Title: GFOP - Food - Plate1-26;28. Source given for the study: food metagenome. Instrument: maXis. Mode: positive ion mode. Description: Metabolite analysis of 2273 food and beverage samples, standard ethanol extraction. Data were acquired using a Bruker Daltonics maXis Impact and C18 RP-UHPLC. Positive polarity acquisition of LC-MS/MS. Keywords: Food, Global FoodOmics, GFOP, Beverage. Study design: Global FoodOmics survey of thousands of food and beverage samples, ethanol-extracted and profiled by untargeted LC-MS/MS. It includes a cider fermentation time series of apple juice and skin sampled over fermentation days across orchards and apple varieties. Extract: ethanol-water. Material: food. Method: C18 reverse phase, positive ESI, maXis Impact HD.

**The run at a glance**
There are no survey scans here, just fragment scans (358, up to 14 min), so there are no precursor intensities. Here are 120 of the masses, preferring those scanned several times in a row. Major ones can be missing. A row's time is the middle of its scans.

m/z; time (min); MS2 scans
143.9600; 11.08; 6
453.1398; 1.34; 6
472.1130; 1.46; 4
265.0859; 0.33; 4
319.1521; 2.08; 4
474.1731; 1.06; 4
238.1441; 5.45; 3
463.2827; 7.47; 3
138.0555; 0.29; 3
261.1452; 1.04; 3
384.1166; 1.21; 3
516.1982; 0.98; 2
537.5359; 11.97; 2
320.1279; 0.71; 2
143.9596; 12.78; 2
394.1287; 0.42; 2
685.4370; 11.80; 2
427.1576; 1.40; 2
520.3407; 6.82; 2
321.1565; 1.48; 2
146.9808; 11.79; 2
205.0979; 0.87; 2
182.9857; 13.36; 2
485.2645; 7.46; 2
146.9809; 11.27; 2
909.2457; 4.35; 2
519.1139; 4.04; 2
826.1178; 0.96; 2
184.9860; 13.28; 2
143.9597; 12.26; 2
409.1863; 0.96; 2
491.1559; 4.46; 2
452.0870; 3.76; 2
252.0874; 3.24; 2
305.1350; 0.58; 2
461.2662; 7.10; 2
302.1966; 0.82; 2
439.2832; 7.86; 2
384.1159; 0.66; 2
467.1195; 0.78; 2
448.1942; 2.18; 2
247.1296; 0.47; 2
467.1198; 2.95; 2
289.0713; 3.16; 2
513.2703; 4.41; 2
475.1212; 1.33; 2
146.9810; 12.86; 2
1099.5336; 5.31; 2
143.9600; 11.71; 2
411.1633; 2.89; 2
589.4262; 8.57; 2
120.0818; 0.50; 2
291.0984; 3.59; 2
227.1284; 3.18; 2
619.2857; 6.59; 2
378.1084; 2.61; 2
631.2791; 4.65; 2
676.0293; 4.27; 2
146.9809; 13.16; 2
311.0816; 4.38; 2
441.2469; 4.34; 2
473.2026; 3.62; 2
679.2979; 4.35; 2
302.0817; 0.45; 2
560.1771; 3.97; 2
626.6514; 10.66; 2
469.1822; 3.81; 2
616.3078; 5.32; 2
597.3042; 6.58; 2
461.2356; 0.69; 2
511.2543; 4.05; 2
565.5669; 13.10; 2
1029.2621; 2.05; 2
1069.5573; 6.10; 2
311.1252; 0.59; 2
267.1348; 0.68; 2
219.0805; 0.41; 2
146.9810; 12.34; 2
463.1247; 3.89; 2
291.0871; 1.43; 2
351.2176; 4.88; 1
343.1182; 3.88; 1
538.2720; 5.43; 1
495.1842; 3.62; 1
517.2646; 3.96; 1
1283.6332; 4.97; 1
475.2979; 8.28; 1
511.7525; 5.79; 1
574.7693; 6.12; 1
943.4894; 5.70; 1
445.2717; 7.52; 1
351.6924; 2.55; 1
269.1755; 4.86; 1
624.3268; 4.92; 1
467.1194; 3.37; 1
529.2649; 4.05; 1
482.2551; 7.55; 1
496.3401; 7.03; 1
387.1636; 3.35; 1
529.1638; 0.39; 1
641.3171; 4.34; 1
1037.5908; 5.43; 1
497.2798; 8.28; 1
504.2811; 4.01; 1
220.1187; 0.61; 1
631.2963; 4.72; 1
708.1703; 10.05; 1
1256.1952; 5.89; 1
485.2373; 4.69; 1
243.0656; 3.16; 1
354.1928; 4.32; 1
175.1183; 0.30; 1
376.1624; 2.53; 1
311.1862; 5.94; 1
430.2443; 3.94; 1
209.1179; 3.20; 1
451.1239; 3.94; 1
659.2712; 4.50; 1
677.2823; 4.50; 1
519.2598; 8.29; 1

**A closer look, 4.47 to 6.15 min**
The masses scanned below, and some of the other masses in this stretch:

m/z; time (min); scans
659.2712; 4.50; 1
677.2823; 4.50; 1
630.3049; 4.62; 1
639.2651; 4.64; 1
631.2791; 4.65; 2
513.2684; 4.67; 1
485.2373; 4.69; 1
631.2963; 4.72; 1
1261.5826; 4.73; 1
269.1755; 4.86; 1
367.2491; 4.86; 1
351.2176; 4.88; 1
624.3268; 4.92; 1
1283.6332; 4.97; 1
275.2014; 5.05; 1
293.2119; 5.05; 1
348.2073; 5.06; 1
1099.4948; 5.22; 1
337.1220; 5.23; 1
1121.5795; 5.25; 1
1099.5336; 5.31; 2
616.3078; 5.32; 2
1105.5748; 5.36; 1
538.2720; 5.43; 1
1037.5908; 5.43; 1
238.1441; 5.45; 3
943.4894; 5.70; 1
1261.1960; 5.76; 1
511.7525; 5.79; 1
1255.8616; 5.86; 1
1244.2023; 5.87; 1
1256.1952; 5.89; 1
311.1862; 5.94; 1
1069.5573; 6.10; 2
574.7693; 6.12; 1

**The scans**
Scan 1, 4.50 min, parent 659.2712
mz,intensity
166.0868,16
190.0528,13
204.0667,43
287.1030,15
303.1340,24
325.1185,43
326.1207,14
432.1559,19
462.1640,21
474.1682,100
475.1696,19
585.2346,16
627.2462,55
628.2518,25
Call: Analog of Ep-PxB-6 (C=CC1=C(C)C(=Cc2[nH]c(C3c4[nH]c(Cc5[nH]c(C=O)c(C)c5CCO)c(C)c4C(=O)C3C(=O)OC)c(CCC(=O)O)c2C)NC1=O); mass difference +15.9949, +O. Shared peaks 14, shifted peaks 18. Formula C35H38N4O9, [M+H]+. Reads as an extra oxygen (hydroxylated or oxidized form). The scaffold is a hypothesis.
Assigned peaks: 627.2462 = C34H35N4O8+ (loss of CH4O) | 585.2346 = C32H33N4O7+ (loss of C3H6O2) | 474.1682 = C26H24N3O6+ (loss of C9H15NO3) | 432.1559 = C24H22N3O5+ | 325.1185 = C18H17N2O4+ | 303.1340 = C16H19N2O4+ | 287.1030 = C15H15N2O4+ | 204.0667 = C11H10NO3+ | 166.0868 = C9H12NO2+

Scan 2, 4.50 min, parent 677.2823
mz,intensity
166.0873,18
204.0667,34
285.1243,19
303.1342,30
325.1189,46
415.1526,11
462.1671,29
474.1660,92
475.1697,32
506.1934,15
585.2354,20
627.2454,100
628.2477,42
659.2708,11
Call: Likely formula C35H40N4O10 ([M+H]+, ion C35H41N4O10+).
Assigned peaks: 659.2708 = C35H39N4O9+ (loss of H2O) | 627.2454 = C34H35N4O8+ | 585.2354 = C32H33N4O7+ (loss of C3H8O3) | 506.1934 = C27H28N3O7+ (loss of C8H13NO3) | 462.1671 = C25H24N3O6+ | 415.1526 = C21H23N2O7+ | 325.1189 = C18H17N2O4+ | 303.1342 = C16H19N2O4+ | 285.1243 = C16H17N2O3+ | 204.0667 = C11H10NO3+ | 166.0873 = C9H12NO2+
Candidates for C35H40N4O10 [M+H]+, with the chance of each: Ep-PxB-3, COC(=O)C1C(=O)c2c([nH]c(Cc3[nH]c(C=O)c(C)c3CCO)c2C)C1c1[nH]c(C=C2NC(=O)C(C(O)CO)=C2C)c(C)c1CCC(=O)O (in silico): 0.11 | not listed: 0.89

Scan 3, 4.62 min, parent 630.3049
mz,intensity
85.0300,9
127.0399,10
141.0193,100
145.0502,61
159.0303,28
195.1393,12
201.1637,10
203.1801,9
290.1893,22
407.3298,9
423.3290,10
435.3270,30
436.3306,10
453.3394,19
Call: Small ions: 141.0193 C6H5O4+, 127.0399 C6H7O3+.

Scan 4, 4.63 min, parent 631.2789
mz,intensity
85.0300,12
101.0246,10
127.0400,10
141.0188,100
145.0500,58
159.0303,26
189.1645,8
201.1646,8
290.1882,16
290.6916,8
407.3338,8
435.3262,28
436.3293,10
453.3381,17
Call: Small ions: 127.0400 C6H7O3+, 101.0246 C4H5O3+.

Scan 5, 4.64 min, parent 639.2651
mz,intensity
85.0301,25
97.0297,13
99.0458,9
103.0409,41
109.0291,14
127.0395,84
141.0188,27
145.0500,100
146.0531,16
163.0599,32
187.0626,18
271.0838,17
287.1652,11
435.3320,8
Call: Best ion formula, uncertain: C31H43O14+.
Assigned peaks: 287.1652 = C18H23O3+ | 271.0838 = C12H15O7+ | 163.0599 = C6H11O5+ | 145.0500 = C6H9O4+ | 141.0188 = C6H5O4+ | 127.0395 = C6H7O3+ | 109.0291 = C6H5O2+ | 97.0297 = C5H5O2+

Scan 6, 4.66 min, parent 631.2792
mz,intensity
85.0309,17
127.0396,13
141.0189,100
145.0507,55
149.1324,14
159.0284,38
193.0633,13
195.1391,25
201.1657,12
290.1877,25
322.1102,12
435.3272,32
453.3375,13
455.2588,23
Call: Small ions: 149.1324 C11H17+, 127.0396 C6H7O3+.

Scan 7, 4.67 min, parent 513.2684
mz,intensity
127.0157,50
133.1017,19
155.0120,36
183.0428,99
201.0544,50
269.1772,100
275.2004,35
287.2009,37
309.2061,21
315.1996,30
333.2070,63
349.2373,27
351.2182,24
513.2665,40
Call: Best ion formula, uncertain: C24H42NaO10+. This scan alone may not settle the call.
Assigned peaks: 513.2665 = C24H42NaO10+ precursor | 351.2182 = C20H31O5+ | 287.2009 = C17H28NaO2+ | 269.1772 = C15H25O4+ | 133.1017 = C10H13+

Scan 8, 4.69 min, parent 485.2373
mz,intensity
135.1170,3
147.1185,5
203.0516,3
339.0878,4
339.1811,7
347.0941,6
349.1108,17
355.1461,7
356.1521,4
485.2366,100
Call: Neutral losses: C6H10O4 to 339.1811. Small ions: 135.1170 C10H15+.

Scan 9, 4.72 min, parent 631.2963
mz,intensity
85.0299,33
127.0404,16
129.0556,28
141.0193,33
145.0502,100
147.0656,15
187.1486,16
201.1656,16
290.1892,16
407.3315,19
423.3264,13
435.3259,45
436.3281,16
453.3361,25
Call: Small ions: 141.0193 C6H5O4+, 129.0556 C6H9O3+.

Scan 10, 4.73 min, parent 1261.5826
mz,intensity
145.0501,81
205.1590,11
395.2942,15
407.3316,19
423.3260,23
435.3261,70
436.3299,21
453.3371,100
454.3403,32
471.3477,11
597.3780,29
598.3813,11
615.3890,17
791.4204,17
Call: [M+H-2H2O]+ of C60H96O30; a weak lead is Ladyginoside D, CC1(C)CCC2(C(=O)OC3OC(COC4OC(CO)C(OC5OC(CO)C(O)C(O)C5O)C(O)C4O)C(O)C(O)C3O)CCC3(C)C(=CCC4C5(C)CCC(OC6OC(C(=O)O)C(OC7OC(CO)C(O)C(O)C7O)C(O)C6O)C(C)(CO)C5CCC43C)C2C1 or something close to it.
Assigned peaks: 471.3477 = C30H47O4+ | 453.3371 = C30H45O3+ | 435.3261 = C30H43O2+ | 423.3260 = C29H43O2+ | 407.3316 = C29H43O+ | 395.2942 = C27H39O2+ | 205.1590 = C14H21O+ | 145.0501 = C6H9O4+

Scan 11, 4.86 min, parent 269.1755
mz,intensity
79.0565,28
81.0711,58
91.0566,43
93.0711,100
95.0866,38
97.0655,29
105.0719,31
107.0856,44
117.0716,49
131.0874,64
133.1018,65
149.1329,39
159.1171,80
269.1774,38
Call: The ion is C15H25O4+.
Assigned peaks: 269.1774 = C15H25O4+ precursor | 159.1171 = C12H15+ | 149.1329 = C11H17+ (loss of C4H8O4) | 133.1018 = C10H13+ (loss of C5H12O4) | 107.0856 = C8H11+ (loss of C7H14O4) | 97.0655 = C6H9O+ (loss of C9H16O3) | 95.0866 = C7H11+ (loss of C8H14O4) | 93.0711 = C7H9+ (loss of C8H16O4) | 81.0711 = C6H9+ (loss of C9H16O4)

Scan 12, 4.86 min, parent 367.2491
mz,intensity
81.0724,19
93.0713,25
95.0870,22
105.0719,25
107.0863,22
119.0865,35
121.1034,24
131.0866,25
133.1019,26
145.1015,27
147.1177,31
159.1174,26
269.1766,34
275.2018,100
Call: Likely formula C21H34O5 ([M+H]+, ion C21H35O5+).
Assigned peaks: 275.2018 = C18H27O2+ (loss of C3H8O3) | 269.1766 = C15H25O4+ (loss of C6H10O) | 159.1174 = C12H15+ | 147.1177 = C11H15+ | 145.1015 = C11H13+ | 133.1019 = C10H13+ | 131.0866 = C10H11+ | 119.0865 = C9H11+ | 107.0863 = C8H11+
Candidates for C21H34O5 [M+H]+, with the chance of each: CCC=CCC1C(=O)C=CC1CCCCCCCC(=O)OCC(O)CO: 0.46 | not listed: 0.54

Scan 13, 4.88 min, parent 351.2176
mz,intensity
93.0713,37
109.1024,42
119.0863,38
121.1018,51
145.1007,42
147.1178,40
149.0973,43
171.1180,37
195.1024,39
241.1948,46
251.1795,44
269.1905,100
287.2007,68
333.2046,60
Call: The ion is C20H31O5+.
Assigned peaks: 287.2007 = C19H27O2+ (loss of CH2O2 + H2O) | 269.1905 = C19H25O+ | 251.1795 = C19H23+ | 195.1024 = C11H15O3+ (loss of C9H16O2) | 171.1180 = C13H15+ (loss of C7H16O5) | 149.0973 = C10H13O+ | 147.1178 = C11H15+ | 121.1018 = C9H13+ | 119.0863 = C9H11+ | 109.1024 = C8H13+

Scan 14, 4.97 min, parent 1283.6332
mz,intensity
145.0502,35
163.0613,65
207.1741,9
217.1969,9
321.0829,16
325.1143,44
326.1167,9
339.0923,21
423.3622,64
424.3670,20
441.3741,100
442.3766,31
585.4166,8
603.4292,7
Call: The ion is C60H99O29+. Class: Prenol lipids.
Assigned peaks: 441.3741 = C30H49O2+ | 423.3622 = C30H47O+ | 339.0923 = C12H19O11+ | 325.1143 = C12H21O10+ | 321.0829 = C12H17O10+ | 217.1969 = C16H25+ | 207.1741 = C14H23O+ | 163.0613 = C6H11O5+ | 145.0502 = C6H9O4+

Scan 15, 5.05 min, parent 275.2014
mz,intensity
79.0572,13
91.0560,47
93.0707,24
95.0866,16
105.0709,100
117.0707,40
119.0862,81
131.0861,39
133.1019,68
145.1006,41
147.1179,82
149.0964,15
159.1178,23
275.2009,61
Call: The ion is C18H27O2+.
Assigned peaks: 275.2009 = C18H27O2+ precursor | 159.1178 = C12H15+ (loss of C6H12O2) | 149.0964 = C10H13O+ (loss of C8H14O) | 147.1179 = C11H15+ (loss of C7H12O2) | 133.1019 = C10H13+ (loss of C8H14O2) | 131.0861 = C10H11+ (loss of C8H16O2) | 119.0862 = C9H11+ (loss of C9H16O2) | 117.0707 = C9H9+ (loss of C9H18O2) | 105.0709 = C8H9+ (loss of C10H18O2) | 95.0866 = C7H11+ (loss of C11H16O2) | 93.0707 = C7H9+ (loss of C11H18O2)

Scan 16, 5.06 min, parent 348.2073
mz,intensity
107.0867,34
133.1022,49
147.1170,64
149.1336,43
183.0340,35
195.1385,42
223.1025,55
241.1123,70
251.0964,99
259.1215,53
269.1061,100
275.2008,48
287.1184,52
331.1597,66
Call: Small ions: 149.1336 C11H17+, 147.1170 C11H15+, 133.1022 C10H13+, 107.0867 C8H11+.

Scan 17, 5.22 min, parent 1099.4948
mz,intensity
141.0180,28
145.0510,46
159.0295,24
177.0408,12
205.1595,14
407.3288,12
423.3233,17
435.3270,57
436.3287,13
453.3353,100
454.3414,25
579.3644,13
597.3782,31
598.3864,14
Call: Not annotated.

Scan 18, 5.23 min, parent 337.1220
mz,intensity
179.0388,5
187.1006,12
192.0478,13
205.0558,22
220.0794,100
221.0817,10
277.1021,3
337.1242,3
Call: Formula candidates: C16H21N2O4S+ 0.57. If right, neutral C16H20N2O4S, [M+H]+. Under C16H21N2O4S+: peaks explained: 220.0794 C12H14NOS+, 192.0478 C10H10NOS+, 179.0388 C6H11O4S+.

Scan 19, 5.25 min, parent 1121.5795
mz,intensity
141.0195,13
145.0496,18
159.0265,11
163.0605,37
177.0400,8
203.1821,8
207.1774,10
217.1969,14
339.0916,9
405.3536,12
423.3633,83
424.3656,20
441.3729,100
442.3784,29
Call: [M+H]+ of C54H88O24; a weak lead is Camellioside D, CC1(C)CCC2(CO)C(O)CC3(C)C(=CCC4C5(C)CCC(OC6OC(C(=O)O)C(O)C(OC7OC(CO)C(O)C(O)C7OC7OC(CO)C(O)C(O)C7O)C6OC6OC(CO)C(O)C(O)C6O)C(C)(C)C5CCC43C)C2C1 or something close to it. Class: Prenol lipids.
Assigned peaks: 441.3729 = C30H49O2+ | 423.3633 = C30H47O+ | 405.3536 = C30H45+ | 217.1969 = C16H25+ | 177.0400 = C6H9O6+ | 163.0605 = C6H11O5+ | 145.0496 = C6H9O4+ | 141.0195 = C6H5O4+
Candidates for C54H88O24 [M+H]+, with the chance of each: Camellioside D, CC1(C)CCC2(CO)C(O)CC3(C)C(=CCC4C5(C)CCC(OC6OC(C(=O)O)C(O)C(OC7OC(CO)C(O)C(O)C7OC7OC(CO)C(O)C(O)C7O)C6OC6OC(CO)C(O)C(O)C6O)C(C)(C)C5CCC43C)C2C1: 0.07 | CC1(C)CC(OC2OC(CO)C(O)C(O)C2O)C2(C)CCC3(C)C(=CCC4C5(C)CCC(OC6OC(C(=O)O)C(O)C(O)C6OC6OC(CO)C(O)C(O)C6OC6OC(CO)C(O)C(O)C6O)C(C)(CO)C5CCC43C)C2C1 (in silico): 0.03 | not listed: 0.90

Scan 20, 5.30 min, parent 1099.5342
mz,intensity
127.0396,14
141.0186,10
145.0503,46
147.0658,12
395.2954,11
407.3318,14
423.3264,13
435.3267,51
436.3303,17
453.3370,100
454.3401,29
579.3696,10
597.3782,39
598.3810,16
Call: Best ion formula, uncertain: C54H83O23+.
Assigned peaks: 453.3370 = C30H45O3+ | 435.3267 = C30H43O2+ | 423.3264 = C29H43O2+ | 407.3318 = C29H43O+ | 395.2954 = C27H39O2+ | 147.0658 = C6H11O4+ | 145.0503 = C6H9O4+ | 141.0186 = C6H5O4+ | 127.0396 = C6H7O3+

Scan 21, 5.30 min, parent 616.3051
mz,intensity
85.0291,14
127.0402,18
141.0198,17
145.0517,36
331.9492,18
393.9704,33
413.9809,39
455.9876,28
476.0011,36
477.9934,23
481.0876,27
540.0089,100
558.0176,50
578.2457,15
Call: Best ion formula, uncertain: C23H46N5O14+. Some main peaks are unassigned, so the spectrum may be mixed.

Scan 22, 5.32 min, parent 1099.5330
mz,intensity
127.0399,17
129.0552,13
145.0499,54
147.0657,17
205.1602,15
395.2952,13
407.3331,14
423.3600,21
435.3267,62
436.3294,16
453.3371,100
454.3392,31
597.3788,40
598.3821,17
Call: Best ion formula, uncertain: C54H83O23+.
Assigned peaks: 453.3371 = C30H45O3+ | 435.3267 = C30H43O2+ | 407.3331 = C29H43O+ | 395.2952 = C27H39O2+ | 205.1602 = C14H21O+ | 147.0657 = C6H11O4+ | 145.0499 = C6H9O4+ | 129.0552 = C6H9O3+ | 127.0399 = C6H7O3+

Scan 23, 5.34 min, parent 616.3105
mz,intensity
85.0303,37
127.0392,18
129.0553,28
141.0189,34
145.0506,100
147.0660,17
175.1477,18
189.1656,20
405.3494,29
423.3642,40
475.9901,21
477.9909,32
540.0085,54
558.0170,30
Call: Small ions: 129.0553 C6H9O3+.

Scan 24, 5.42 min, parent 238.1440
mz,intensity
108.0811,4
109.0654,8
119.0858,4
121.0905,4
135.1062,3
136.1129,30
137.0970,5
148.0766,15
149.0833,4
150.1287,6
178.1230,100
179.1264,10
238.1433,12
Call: Likely formula C13H19NO3 ([M+H]+, ion C13H20NO3+).
Assigned peaks: 238.1433 = C13H20NO3+ precursor | 178.1230 = C11H16NO+ (loss of C2H4O2) | 150.1287 = C10H16N+ (loss of C3H4O3) | 148.0766 = C9H10NO+ (loss of C4H10O2) | 137.0970 = C9H13O+ (loss of C4H7NO2) | 136.1129 = C9H14N+ (loss of C4H6O3) | 109.0654 = C7H9O+ (loss of C6H11NO2)

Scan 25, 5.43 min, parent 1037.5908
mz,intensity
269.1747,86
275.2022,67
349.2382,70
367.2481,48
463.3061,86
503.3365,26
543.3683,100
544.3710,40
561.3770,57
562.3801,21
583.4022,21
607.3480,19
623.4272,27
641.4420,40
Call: No annotation.

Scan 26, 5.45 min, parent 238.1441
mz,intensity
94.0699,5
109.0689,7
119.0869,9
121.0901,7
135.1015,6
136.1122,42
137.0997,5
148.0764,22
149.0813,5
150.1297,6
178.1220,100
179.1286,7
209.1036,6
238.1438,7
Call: The ion is C13H20NO3+. This scan alone may not settle the call.

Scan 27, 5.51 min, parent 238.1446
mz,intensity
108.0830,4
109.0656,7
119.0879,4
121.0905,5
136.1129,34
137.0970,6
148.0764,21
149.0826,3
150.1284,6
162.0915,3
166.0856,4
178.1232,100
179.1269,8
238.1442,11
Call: Likely formula C13H19NO3 ([M+H]+, ion C13H20NO3+).
Assigned peaks: 238.1442 = C13H20NO3+ precursor | 178.1232 = C11H16NO+ (loss of C2H4O2) | 150.1284 = C10H16N+ (loss of C3H4O3) | 148.0764 = C9H10NO+ (loss of C4H10O2) | 137.0970 = C9H13O+ (loss of C4H7NO2) | 136.1129 = C9H14N+ (loss of C4H6O3) | 109.0656 = C7H9O+ (loss of C6H11NO2)

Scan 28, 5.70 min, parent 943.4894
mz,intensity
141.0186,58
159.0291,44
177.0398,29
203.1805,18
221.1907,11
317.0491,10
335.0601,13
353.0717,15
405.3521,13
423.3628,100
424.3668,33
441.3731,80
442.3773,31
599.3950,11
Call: Likely formula C47H74O19 ([M+H]+, ion C47H75O19+). Class: Prenol lipids.
Assigned peaks: 599.3950 = C36H55O7+ | 441.3731 = C30H49O2+ | 423.3628 = C30H47O+ | 405.3521 = C30H45+ | 353.0717 = C12H17O12+ | 221.1907 = C15H25O+ | 203.1805 = C15H23+ | 177.0398 = C6H9O6+ | 159.0291 = C6H7O5+ | 141.0186 = C6H5O4+

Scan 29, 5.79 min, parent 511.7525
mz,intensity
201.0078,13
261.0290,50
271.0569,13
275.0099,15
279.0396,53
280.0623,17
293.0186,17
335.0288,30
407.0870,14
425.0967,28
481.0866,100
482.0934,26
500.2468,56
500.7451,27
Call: Unknown.

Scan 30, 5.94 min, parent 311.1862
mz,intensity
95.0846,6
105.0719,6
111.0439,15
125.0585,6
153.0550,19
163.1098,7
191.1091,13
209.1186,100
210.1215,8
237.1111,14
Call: Best ion formula, uncertain: C17H27O5+. The call may need more than this one scan.
Assigned peaks: 209.1186 = C12H17O3+ (loss of C5H10O2) | 153.0550 = C8H9O3+ (loss of C9H18O2) | 111.0439 = C6H7O2+

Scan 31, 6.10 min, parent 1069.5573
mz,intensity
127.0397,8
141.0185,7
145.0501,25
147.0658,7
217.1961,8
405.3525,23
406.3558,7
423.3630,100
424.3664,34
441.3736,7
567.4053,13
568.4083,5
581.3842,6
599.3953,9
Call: Likely Soyasaponin bg, CC1=C(O)C(=O)CC(OC2CC(C)(C)CC3C4=CCC5C6(C)CCC(OC7OC(C(=O)O)C(O)C(O)C7OC7OC(CO)C(O)C(O)C7OC7OC(C)C(O)C(O)C7O)C(C)(CO)C6CCC5(C)C4(C)CCC23C)O1 or a close isomer (C54H84O21, [M+H]+).
Assigned peaks: 599.3953 = C36H55O7+ | 441.3736 = C30H49O2+ | 423.3630 = C30H47O+ | 405.3525 = C30H45+ | 217.1961 = C16H25+ | 147.0658 = C6H11O4+ | 145.0501 = C6H9O4+ | 141.0185 = C6H5O4+ | 127.0397 = C6H7O3+

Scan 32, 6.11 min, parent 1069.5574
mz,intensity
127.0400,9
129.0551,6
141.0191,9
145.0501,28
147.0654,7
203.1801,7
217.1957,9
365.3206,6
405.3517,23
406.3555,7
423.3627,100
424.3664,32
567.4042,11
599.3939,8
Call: Likely Soyasaponin bg, CC1=C(O)C(=O)CC(OC2CC(C)(C)CC3C4=CCC5C6(C)CCC(OC7OC(C(=O)O)C(O)C(O)C7OC7OC(CO)C(O)C(O)C7OC7OC(C)C(O)C(O)C7O)C(C)(CO)C6CCC5(C)C4(C)CCC23C)O1 or a close isomer (C54H84O21, [M+H]+).
Assigned peaks: 599.3939 = C36H55O7+ | 423.3627 = C30H47O+ | 405.3517 = C30H45+ | 365.3206 = C27H41+ | 217.1957 = C16H25+ | 203.1801 = C15H23+ | 147.0654 = C6H11O4+ | 145.0501 = C6H9O4+ | 141.0191 = C6H5O4+ | 129.0551 = C6H9O3+ | 127.0400 = C6H7O3+

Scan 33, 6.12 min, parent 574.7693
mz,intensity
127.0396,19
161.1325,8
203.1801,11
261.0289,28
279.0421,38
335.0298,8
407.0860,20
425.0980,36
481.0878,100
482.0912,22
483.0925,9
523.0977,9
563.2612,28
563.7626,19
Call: Small ions: 161.1325 C12H17+, 127.0396 C6H7O3+.

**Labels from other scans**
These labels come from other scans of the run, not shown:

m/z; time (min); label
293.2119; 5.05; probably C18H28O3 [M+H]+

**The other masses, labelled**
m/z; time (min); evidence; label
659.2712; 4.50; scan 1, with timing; probably [M+H-H2O]+ of the molecule that gives 677.2823 (C35H40N4O10)
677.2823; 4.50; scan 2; probably C35H40N4O10 [M+H]+
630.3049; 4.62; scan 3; unassigned
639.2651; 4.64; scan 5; tentatively C31H43O14+
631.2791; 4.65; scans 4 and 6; unassigned
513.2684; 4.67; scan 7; tentatively C24H42NaO10+
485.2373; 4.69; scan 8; unassigned
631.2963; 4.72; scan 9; unassigned
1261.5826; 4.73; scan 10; tentatively Ladyginoside D or an isomer, C60H96O30 [M+H-2H2O]+
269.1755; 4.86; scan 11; C15H25O4+
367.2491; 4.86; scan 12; probably C21H34O5 [M+H]+
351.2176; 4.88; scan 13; C20H31O5+
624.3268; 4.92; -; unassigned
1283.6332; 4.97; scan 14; C60H99O29+
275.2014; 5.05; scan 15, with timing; probably [M+H-H2O]+ of the molecule that gives 293.2119 (C18H28O3)
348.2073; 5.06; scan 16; unassigned
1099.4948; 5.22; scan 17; unassigned
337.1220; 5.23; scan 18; unassigned
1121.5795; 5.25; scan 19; tentatively Camellioside D or an isomer, C54H88O24 [M+H]+
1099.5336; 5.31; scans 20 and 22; tentatively C54H83O23+
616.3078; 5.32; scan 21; tentatively C23H46N5O14+ (the spectrum may be mixed)
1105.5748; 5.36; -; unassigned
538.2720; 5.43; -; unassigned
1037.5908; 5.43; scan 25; unassigned
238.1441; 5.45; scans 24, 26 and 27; probably C13H19NO3 [M+H]+
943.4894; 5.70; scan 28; probably C47H74O19 [M+H]+
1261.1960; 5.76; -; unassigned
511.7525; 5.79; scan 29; unassigned
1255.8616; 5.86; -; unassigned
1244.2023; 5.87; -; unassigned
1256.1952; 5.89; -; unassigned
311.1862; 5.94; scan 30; tentatively C17H27O5+
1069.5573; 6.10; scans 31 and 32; likely Soyasaponin bg or an isomer, C54H84O21 [M+H]+
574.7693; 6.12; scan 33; unassigned

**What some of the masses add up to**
- At 4.50 min, 2 masses probably come from one molecule, C35H40N4O10: 677.2823 [M+H]+ and 659.2712 [M+H-H2O]+.
- At 5.05 min, 2 masses probably come from one molecule, C18H28O3: 293.2119 [M+H]+ and 275.2014 [M+H-H2O]+.